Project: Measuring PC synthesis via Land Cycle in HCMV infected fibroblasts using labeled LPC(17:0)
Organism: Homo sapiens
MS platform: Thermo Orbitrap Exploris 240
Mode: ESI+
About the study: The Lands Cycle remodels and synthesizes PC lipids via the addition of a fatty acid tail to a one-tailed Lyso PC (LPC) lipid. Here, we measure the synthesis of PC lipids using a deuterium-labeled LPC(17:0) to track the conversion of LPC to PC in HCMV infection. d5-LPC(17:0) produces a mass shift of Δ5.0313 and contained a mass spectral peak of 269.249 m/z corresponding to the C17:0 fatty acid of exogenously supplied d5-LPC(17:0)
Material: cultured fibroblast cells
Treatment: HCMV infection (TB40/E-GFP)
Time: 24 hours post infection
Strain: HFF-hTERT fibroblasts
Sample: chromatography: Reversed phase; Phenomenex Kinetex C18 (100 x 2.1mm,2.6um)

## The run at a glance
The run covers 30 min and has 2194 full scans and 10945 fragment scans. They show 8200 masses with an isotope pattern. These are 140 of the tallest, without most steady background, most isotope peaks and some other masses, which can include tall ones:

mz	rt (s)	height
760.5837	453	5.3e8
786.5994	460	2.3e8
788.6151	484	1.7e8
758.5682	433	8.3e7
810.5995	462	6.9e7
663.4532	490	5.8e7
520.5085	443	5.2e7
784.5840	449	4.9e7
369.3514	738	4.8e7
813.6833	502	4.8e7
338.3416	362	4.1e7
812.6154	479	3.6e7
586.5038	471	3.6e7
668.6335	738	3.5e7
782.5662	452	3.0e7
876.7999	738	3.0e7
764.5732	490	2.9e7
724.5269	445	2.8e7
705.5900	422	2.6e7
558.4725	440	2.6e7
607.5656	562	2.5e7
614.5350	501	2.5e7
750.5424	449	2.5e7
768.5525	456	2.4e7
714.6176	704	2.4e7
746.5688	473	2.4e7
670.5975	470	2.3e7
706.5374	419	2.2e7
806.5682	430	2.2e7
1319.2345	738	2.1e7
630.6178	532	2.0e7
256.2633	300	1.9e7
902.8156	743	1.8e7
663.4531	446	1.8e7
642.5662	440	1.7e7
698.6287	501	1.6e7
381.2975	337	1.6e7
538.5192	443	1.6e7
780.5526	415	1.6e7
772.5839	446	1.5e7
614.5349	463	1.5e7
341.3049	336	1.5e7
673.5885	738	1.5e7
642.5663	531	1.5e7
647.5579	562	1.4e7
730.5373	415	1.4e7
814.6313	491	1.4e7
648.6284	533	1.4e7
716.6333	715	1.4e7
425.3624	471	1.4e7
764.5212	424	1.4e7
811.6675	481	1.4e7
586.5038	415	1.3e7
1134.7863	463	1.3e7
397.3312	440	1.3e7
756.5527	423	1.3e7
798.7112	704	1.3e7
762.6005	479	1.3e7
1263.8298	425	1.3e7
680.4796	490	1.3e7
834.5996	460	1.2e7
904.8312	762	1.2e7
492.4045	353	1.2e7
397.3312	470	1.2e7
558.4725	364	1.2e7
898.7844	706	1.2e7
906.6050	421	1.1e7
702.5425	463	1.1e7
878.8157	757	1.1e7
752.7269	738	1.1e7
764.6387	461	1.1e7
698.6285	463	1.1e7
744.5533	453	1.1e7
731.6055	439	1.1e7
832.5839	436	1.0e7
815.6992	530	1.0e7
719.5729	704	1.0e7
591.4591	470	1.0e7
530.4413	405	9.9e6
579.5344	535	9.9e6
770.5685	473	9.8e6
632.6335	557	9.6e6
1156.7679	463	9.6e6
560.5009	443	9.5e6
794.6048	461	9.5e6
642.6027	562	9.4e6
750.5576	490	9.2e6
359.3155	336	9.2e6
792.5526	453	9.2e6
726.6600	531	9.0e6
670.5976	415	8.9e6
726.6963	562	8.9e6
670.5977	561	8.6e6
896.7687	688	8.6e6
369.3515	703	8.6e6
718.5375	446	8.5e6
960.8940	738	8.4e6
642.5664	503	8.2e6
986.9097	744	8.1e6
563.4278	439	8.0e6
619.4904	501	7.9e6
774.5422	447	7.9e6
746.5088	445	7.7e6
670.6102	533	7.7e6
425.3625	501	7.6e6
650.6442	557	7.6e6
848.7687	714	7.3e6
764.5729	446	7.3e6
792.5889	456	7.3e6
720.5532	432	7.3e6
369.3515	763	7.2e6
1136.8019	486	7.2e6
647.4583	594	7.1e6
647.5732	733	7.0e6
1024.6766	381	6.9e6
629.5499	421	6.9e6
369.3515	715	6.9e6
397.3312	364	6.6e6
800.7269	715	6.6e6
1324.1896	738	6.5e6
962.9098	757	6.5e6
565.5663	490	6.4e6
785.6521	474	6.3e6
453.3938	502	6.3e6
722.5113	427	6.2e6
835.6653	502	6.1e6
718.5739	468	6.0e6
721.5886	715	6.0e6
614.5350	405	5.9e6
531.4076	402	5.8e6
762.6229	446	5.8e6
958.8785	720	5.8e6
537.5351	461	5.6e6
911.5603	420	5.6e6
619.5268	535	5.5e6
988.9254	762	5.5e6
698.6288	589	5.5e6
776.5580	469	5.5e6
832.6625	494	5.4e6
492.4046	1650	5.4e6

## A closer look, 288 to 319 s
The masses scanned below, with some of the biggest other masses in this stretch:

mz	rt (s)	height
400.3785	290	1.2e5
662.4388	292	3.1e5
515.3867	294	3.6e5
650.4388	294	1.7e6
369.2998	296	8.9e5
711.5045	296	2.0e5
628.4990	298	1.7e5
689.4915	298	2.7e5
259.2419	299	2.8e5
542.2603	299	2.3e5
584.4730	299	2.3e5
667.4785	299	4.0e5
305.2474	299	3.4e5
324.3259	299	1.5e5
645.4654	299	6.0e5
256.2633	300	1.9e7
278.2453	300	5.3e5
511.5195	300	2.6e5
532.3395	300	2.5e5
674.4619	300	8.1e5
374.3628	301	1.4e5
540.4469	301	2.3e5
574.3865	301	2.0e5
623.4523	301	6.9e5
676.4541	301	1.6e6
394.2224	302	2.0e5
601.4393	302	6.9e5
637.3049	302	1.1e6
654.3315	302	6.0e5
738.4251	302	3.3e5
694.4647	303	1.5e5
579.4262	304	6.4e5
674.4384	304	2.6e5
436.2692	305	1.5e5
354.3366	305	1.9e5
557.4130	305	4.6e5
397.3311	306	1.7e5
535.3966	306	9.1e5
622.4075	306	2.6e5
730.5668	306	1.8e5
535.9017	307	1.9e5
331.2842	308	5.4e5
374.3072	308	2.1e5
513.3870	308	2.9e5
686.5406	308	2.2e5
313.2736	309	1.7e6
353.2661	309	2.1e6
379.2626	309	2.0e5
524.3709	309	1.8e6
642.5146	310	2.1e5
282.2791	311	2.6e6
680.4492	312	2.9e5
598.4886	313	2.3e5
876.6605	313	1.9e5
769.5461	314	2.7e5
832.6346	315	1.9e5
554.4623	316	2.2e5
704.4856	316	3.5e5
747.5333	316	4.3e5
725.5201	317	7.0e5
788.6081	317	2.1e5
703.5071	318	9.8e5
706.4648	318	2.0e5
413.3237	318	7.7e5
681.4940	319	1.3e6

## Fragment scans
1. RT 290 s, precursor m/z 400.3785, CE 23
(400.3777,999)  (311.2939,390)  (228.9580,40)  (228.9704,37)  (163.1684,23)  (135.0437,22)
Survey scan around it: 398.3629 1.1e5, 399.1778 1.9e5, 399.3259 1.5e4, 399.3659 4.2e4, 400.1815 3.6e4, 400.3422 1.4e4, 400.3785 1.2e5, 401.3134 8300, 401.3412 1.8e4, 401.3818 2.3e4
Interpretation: Ion formula C24H50NO3+; adduct and structure open. Confidence 0.97.
Peak formulas, by exact mass: 311.2939 C20H39O2+ loss of C4H11NO | 400.3777 C24H50NO3+ (precursor)

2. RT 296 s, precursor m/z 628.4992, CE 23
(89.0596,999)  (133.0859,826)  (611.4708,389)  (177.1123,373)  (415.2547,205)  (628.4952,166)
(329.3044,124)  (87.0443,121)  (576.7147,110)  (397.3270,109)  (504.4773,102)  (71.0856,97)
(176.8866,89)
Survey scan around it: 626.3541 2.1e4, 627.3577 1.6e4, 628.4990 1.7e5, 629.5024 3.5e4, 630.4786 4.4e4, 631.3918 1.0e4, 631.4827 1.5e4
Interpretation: Likely formula C32H66O10 ([M+NH4]+, ion C32H70NO10+). Confidence 0.91. Class: Organooxygen compounds.
Peak formulas, by exact mass: 71.0856 C5H11+ | 87.0443 C4H7O2+ | 89.0596 C4H9O2+ | 133.0859 C6H13O3+ | 177.1123 C8H17O4+ | 329.3044 C20H41O3+ | 415.2547 C18H39O10+ | 611.4708 C32H67O10+ loss of NH3 | 628.4952 C32H70NO10+ (precursor)
Candidates for C32H66O10 [M+NH4]+, with the chance of each: CCCCCCCCCCCCCCOCCOCCOCCOCCOCCOCCOCCOCCOCCO: 0.50 | not listed: 0.50

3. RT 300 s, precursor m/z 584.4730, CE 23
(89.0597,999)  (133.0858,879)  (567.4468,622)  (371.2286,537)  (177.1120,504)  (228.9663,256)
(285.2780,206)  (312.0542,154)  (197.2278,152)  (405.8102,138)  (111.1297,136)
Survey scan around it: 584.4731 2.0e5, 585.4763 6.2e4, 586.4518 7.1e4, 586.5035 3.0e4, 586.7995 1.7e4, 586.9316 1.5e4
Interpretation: Tentatively CCCCCCCCCCCCCCOCCOCCOCCOCCOCCOCCOCCOCCO or a related isomer (C30H62O9, [M+NH4]+). Confidence 0.68. Class: Organooxygen compounds.
Peak formulas, by exact mass: 89.0597 C4H9O2+ | 133.0858 C6H13O3+ | 177.1120 C8H17O4+ | 285.2780 C18H37O2+ | 567.4468 C30H63O9+ loss of NH3

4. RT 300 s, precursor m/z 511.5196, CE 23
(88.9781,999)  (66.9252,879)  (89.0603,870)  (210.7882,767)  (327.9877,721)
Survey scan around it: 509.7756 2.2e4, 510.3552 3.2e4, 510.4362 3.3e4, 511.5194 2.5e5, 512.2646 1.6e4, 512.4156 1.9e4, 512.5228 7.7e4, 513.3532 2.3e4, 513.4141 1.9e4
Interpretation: Reads as inorganic or metal-containing ion. Confidence 0.65.

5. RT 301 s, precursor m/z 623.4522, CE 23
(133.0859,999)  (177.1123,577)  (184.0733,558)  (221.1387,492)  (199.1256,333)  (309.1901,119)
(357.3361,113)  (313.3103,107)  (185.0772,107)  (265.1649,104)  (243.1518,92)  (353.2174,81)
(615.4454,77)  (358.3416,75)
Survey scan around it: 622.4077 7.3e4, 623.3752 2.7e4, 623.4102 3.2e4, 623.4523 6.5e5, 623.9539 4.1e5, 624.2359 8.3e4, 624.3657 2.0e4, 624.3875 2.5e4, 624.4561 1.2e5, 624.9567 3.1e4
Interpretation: Reads as multiply charged ion. Another ion of the same compound would help confirm this. Confidence 0.90.

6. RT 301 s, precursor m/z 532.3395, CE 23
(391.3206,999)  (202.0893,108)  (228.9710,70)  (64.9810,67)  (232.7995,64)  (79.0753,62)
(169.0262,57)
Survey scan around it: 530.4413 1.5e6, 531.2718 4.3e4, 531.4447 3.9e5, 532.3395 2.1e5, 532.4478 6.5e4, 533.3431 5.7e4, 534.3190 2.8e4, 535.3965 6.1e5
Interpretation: [M+H]+ of LPE 22:3, C27H50NO7P (rule-based lipid annotation).
Peak formulas, by exact mass: 169.0262 C4H10O5P+ | 391.3206 C25H43O3+

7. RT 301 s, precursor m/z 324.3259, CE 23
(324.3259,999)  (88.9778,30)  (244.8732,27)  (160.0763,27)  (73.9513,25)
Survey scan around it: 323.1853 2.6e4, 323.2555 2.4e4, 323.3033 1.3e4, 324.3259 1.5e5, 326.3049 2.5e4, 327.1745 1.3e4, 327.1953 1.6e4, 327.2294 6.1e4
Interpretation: Ion formula C21H42NO+; adduct and structure open. May be an in-source fragment.

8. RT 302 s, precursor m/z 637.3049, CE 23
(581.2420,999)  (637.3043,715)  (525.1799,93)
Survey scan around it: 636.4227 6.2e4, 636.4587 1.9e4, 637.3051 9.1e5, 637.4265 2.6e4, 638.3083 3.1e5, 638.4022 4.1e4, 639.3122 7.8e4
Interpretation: Precursor loses C4H8 to 581.2420. Ranked ion formulas (unconfirmed): C28H46N4NaO11+ 0.53; C29H49O15+ 0.43. If right, neutral C28H46N4O11, [M+Na]+. Under C28H46N4NaO11+: assigned product ions: 581.2420 C24H38N4NaO11+, 525.1799 C20H30N4NaO11+. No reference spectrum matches.

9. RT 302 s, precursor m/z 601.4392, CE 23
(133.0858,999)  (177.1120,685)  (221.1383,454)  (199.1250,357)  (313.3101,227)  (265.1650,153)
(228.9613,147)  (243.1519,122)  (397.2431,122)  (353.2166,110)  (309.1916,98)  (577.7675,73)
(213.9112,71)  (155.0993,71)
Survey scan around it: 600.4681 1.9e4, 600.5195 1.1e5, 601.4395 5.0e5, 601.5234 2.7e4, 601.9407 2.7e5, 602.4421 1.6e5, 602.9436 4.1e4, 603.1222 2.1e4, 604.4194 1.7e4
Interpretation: Reads as multiply charged ion. Another ion of the same compound would help confirm this. Confidence 0.90.

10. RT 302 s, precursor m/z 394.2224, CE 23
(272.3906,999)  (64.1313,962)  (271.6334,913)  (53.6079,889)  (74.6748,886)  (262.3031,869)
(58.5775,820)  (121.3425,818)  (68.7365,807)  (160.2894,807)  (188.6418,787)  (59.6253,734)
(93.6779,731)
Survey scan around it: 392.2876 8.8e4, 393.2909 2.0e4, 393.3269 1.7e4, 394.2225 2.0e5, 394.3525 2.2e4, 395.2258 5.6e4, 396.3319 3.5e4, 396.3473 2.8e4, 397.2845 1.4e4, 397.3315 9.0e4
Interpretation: Tentative composition C21H32NO6+. Another ion of the same compound would help confirm this. Much of the strong signal is not assigned to this ion.

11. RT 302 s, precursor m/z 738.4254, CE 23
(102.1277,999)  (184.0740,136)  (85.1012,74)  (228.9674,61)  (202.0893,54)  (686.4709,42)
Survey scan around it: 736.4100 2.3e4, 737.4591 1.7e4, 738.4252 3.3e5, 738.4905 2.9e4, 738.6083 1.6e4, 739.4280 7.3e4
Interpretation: No formula scored well. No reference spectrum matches.

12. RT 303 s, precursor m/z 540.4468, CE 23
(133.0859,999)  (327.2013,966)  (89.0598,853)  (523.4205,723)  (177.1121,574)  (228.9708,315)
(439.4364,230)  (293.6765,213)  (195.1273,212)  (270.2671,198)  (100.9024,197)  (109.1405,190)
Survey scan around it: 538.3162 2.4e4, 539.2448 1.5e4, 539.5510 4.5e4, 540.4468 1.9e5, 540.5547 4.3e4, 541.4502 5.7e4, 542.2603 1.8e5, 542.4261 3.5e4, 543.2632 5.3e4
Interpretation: Tentatively CCCCCCCCCCCCCCOCCOCCOCCOCCOCCOCCOCCO or a related isomer (C28H58O8, [M+NH4]+). Confidence 0.51. Class: Organooxygen compounds.
Peak formulas, by exact mass: 327.2013 C14H31O8+ | 523.4205 C28H59O8+ loss of NH3
Candidates for C28H58O8 [M+NH4]+, with the chance of each: CCCCCCCCCCCCCCOCCOCCOCCOCCOCCOCCOCCO: 0.34 | not listed: 0.66

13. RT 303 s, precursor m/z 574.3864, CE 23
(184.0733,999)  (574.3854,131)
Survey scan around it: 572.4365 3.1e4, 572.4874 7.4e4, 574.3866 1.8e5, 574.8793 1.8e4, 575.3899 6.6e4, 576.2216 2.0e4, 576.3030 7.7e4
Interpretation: Tentative composition C30H57NO7P+. Confidence 0.84. Class: Glycerophospholipids.
Peak formulas, by exact mass: 184.0733 C5H15NO4P+ | 574.3854 C30H57NO7P+ (precursor)

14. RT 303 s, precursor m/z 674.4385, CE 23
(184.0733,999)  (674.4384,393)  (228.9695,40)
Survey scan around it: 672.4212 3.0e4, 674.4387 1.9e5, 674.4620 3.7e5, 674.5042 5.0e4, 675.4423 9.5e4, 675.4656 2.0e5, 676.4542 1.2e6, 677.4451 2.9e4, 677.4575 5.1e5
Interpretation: A weak lead: PS 29:1, C35H66NO10P, [M+H-H2O]+. Confidence 0.70. The spectrum may be mixed.
Peak formulas, by exact mass: 184.0733 C5H15NO4P+ | 674.4384 C35H65NO9P+ (precursor)

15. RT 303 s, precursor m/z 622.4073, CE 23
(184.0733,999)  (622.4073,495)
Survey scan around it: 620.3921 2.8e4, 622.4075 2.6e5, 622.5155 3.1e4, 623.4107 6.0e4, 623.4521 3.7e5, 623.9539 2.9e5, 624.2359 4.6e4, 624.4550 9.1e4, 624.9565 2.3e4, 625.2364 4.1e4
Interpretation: Ion formula C31H61NO9P+; adduct and structure open. Confidence 0.97. Class: Glycerophospholipids.
Peak formulas, by exact mass: 184.0733 C5H15NO4P+ | 622.4073 C31H61NO9P+ (precursor)

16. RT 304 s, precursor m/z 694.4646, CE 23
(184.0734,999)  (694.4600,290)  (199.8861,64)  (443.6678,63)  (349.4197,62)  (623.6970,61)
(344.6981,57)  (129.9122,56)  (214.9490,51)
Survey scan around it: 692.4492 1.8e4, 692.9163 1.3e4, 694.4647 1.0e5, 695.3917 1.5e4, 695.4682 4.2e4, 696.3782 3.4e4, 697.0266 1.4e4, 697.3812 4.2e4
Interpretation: Tentative composition C35H69NO10P+. Confidence 0.74.
Peak formulas, by exact mass: 184.0734 C5H15NO4P+ | 694.4600 C35H69NO10P+ (precursor)
Candidates for C35H69NO10P [M]+, with the chance of each: CCCCCCCCCCCC(=O)OC1C(COP(=O)(O)OCC[N+](C)(C)C)OC(OC)C1OC(=O)CCCCCCCCCCC: 0.27 | not listed: 0.73

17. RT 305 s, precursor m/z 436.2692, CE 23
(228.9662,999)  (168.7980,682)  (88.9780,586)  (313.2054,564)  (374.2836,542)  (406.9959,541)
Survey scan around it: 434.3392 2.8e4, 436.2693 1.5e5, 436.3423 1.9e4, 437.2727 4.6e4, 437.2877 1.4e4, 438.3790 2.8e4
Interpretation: Tentative composition C24H38NO6+. A better scan would help confirm this. Much of the strong signal is not assigned to this ion.

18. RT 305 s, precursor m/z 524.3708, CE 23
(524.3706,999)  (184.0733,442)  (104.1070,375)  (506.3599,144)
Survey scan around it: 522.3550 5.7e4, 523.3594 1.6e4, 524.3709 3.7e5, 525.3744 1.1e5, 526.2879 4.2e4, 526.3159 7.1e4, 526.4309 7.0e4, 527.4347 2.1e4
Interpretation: LPC 18:0, C26H54NO7P, [M+H]+; lysophosphatidylcholine by its class-specific fragments.
Peak formulas, by exact mass: 104.1070 C5H14NO+ | 184.0733 C5H15NO4P+ | 506.3599 C26H53NO6P+ loss of H2O | 524.3706 C26H55NO7P+ (precursor)

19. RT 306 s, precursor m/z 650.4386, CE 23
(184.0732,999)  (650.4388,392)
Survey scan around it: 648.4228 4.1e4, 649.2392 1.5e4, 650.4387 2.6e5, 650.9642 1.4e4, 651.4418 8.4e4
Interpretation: A weak lead: PC 25:1;O, C33H64NO9P, [M+H]+. Confidence 0.57.
Peak formulas, by exact mass: 184.0732 C5H15NO4P+ | 650.4388 C33H65NO9P+ (precursor)

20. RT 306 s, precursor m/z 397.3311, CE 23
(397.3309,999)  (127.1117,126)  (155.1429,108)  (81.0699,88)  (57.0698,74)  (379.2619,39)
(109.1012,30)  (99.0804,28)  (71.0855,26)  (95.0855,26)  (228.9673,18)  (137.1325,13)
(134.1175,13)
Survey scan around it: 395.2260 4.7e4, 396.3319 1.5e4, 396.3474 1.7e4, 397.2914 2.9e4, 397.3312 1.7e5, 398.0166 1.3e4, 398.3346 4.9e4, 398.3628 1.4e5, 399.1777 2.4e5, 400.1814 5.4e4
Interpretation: Ion formula C24H45O4+; adduct and structure open. Confidence 0.99. Class: Fatty Acyls.
Peak formulas, by exact mass: 57.0698 C4H9+ | 71.0855 C5H11+ | 81.0699 C6H9+ | 95.0855 C7H11+ | 99.0804 C6H11O+ | 109.1012 C8H13+ | 127.1117 C8H15O+ | 137.1325 C10H17+ | 155.1429 C10H19O+ | 397.3309 C24H45O4+ (precursor)
Candidates for C24H46O5 [M+H-H2O]+, with the chance of each: [2-(hydroxymethyl)-2-(octanoyloxymethyl)butyl] decanoate, CCCCCCCCCC(=O)OCC(CC)(CO)COC(=O)CCCCCCC: 0.18 | not listed: 0.82

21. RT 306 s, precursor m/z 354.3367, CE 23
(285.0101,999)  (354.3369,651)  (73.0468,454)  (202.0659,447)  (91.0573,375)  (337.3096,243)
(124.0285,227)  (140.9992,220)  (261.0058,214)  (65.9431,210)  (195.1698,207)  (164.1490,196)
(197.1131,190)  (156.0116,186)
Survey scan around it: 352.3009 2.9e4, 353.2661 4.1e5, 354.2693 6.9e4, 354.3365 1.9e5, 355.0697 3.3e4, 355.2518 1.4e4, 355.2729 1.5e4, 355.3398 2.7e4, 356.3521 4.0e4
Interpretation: Reads as siloxane background ion. A better scan would help confirm this. Confidence 0.93.

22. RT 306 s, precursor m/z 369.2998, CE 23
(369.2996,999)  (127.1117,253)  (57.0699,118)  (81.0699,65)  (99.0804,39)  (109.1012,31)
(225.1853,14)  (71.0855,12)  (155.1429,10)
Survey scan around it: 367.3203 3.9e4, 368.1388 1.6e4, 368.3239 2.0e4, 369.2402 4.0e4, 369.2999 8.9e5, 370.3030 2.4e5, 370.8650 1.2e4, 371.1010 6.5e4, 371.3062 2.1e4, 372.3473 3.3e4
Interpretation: Ion formula C22H41O4+; adduct and structure open. Confidence 1.00. Class: Fatty Acyls.
Peak formulas, by exact mass: 57.0699 C4H9+ | 71.0855 C5H11+ | 81.0699 C6H9+ | 99.0804 C6H11O+ | 109.1012 C8H13+ | 127.1117 C8H15O+ | 155.1429 C10H19O+ | 225.1853 C14H25O2+ | 369.2996 C22H41O4+ (precursor)

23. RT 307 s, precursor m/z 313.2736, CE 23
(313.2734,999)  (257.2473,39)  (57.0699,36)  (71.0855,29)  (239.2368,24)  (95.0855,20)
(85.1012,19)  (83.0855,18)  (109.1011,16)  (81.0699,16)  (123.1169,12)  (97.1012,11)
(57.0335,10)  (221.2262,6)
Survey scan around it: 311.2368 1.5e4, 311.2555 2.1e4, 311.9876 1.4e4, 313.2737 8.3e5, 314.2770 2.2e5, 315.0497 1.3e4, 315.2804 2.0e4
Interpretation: [M+H-H2O]+ of MG 16:0, C19H38O4. Confidence 0.90.
Peak formulas, by exact mass: 57.0335 C3H5O+ | 57.0699 C4H9+ | 71.0855 C5H11+ | 81.0699 C6H9+ | 83.0855 C6H11+ | 85.1012 C6H13+ | 95.0855 C7H11+ | 97.1012 C7H13+ | 109.1011 C8H13+ | 123.1169 C9H15+ | 221.2262 C16H29+ loss of C3H8O3 | 239.2368 C16H31O+ loss of C3H6O2 | 257.2473 C16H33O2+ loss of C3H4O | 313.2734 C19H37O3+ (precursor)

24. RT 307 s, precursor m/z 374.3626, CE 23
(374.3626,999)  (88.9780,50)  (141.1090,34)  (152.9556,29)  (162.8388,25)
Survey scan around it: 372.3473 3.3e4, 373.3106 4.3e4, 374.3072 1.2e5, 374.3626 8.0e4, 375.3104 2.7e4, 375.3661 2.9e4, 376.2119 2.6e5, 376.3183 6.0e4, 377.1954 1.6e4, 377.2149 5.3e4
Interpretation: Tentative composition C22H48NO3+. A better scan would help confirm this. The spectrum may be mixed.

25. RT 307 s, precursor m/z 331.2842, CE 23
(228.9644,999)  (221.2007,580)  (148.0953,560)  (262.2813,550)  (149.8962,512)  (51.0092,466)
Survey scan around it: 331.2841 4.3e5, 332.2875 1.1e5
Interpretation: Tentative composition C19H39O4+. A better scan would help confirm this. Much of the strong signal is not assigned to this ion.

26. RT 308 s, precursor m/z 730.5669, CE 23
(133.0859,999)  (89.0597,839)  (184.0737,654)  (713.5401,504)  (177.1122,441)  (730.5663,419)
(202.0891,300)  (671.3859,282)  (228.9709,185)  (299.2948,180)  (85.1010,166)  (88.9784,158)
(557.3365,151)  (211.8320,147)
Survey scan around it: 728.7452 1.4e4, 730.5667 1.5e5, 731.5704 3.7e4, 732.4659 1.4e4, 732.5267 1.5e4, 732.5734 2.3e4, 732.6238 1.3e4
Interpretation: Precursor loses NH3 to 713.5401. No formula scored well. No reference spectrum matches.

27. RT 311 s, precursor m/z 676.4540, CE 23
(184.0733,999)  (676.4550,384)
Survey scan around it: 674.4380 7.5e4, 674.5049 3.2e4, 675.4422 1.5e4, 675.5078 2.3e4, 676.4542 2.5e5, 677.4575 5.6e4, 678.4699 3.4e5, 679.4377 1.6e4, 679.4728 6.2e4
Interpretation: Ion formula C35H67NO9P+; adduct and structure open. Confidence 0.98. Class: Glycerophospholipids.
Peak formulas, by exact mass: 184.0733 C5H15NO4P+ | 676.4550 C35H67NO9P+ (precursor)

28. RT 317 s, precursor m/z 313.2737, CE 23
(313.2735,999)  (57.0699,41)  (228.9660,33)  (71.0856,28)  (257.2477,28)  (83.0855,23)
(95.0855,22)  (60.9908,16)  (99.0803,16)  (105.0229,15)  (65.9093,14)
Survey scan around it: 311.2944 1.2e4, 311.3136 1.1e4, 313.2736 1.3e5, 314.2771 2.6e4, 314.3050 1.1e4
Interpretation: Ion formula C19H37O3+; adduct and structure open. Confidence 0.98.
Peak formulas, by exact mass: 57.0699 C4H9+ | 71.0856 C5H11+ | 83.0855 C6H11+ | 95.0855 C7H11+ | 99.0803 C6H11O+ | 257.2477 C16H33O2+ loss of C3H4O | 313.2735 C19H37O3+ (precursor)

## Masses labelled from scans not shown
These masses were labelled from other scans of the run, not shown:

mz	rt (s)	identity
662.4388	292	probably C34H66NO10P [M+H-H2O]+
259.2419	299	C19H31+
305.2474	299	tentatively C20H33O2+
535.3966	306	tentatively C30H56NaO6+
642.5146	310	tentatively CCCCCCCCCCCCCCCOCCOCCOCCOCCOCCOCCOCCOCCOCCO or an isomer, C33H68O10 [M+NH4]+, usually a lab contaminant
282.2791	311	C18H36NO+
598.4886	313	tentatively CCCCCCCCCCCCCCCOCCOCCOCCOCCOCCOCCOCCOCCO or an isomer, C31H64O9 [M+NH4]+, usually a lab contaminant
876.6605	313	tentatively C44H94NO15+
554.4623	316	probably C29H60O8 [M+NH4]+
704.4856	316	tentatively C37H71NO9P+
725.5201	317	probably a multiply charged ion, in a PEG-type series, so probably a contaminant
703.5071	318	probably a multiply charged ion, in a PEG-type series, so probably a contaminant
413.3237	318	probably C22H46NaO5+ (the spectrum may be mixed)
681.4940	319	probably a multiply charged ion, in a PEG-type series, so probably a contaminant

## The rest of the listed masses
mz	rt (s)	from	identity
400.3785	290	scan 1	C24H50NO3+
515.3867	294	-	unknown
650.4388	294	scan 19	tentatively PC 25:1;O, C33H64NO9P [M+H]+
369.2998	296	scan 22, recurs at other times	C22H41O4+ (perhaps background, or a peak's tail)
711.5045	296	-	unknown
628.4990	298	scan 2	probably C32H66O10 [M+NH4]+
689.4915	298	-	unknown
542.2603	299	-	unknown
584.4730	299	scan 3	tentatively CCCCCCCCCCCCCCOCCOCCOCCOCCOCCOCCOCCOCCO or an isomer, C30H62O9 [M+NH4]+, usually a lab contaminant
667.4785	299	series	likely an ethoxylated polymer, one of a series 44.026 Da apart in neutral mass
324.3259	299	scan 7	probably C21H42NO+
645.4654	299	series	likely an ethoxylated polymer, one of a series 44.026 Da apart in neutral mass
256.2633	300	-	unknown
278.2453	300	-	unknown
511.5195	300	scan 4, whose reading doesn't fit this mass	unknown
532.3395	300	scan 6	LPE 22:3, C27H50NO7P [M+H]+
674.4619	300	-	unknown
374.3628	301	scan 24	tentatively C22H48NO3+ (the spectrum may be mixed)
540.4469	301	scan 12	tentatively CCCCCCCCCCCCCCOCCOCCOCCOCCOCCOCCOCCO or an isomer, C28H58O8 [M+NH4]+, usually a lab contaminant
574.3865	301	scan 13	tentatively C30H57NO7P+
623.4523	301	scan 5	probably a multiply charged ion, in a PEG-type series, so probably a contaminant
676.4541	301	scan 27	C35H67NO9P+
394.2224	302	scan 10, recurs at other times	tentatively C21H32NO6+ (the spectrum may be mixed) (perhaps background, or a peak's tail)
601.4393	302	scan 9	probably a multiply charged ion, in a PEG-type series, so probably a contaminant
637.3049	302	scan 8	unknown
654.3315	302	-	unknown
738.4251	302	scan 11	unknown
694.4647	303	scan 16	tentatively C35H69NO10P+
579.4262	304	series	likely an ethoxylated polymer, one of a series 44.026 Da apart in neutral mass
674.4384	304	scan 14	tentatively PS 29:1, C35H66NO10P [M+H-H2O]+ (the spectrum may be mixed)
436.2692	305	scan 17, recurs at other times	tentatively C24H38NO6+ (the spectrum may be mixed) (perhaps background, or a peak's tail)
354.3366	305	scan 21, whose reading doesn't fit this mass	unknown
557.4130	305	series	likely an ethoxylated polymer, one of a series 44.026 Da apart in neutral mass
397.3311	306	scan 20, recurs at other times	C24H45O4+ (perhaps background, or a peak's tail)
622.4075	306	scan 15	C31H61NO9P+
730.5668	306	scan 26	unknown
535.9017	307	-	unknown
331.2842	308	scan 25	tentatively C19H39O4+ (the spectrum may be mixed)
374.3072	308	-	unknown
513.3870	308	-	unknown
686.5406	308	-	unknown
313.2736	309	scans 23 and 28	MG 16:0, C19H38O4 [M+H-H2O]+
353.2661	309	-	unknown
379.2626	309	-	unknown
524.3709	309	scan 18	LPC 18:0, C26H54NO7P [M+H]+
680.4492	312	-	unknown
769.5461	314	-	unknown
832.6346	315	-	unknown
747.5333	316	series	likely an ethoxylated polymer, one of a series 44.026 Da apart in neutral mass
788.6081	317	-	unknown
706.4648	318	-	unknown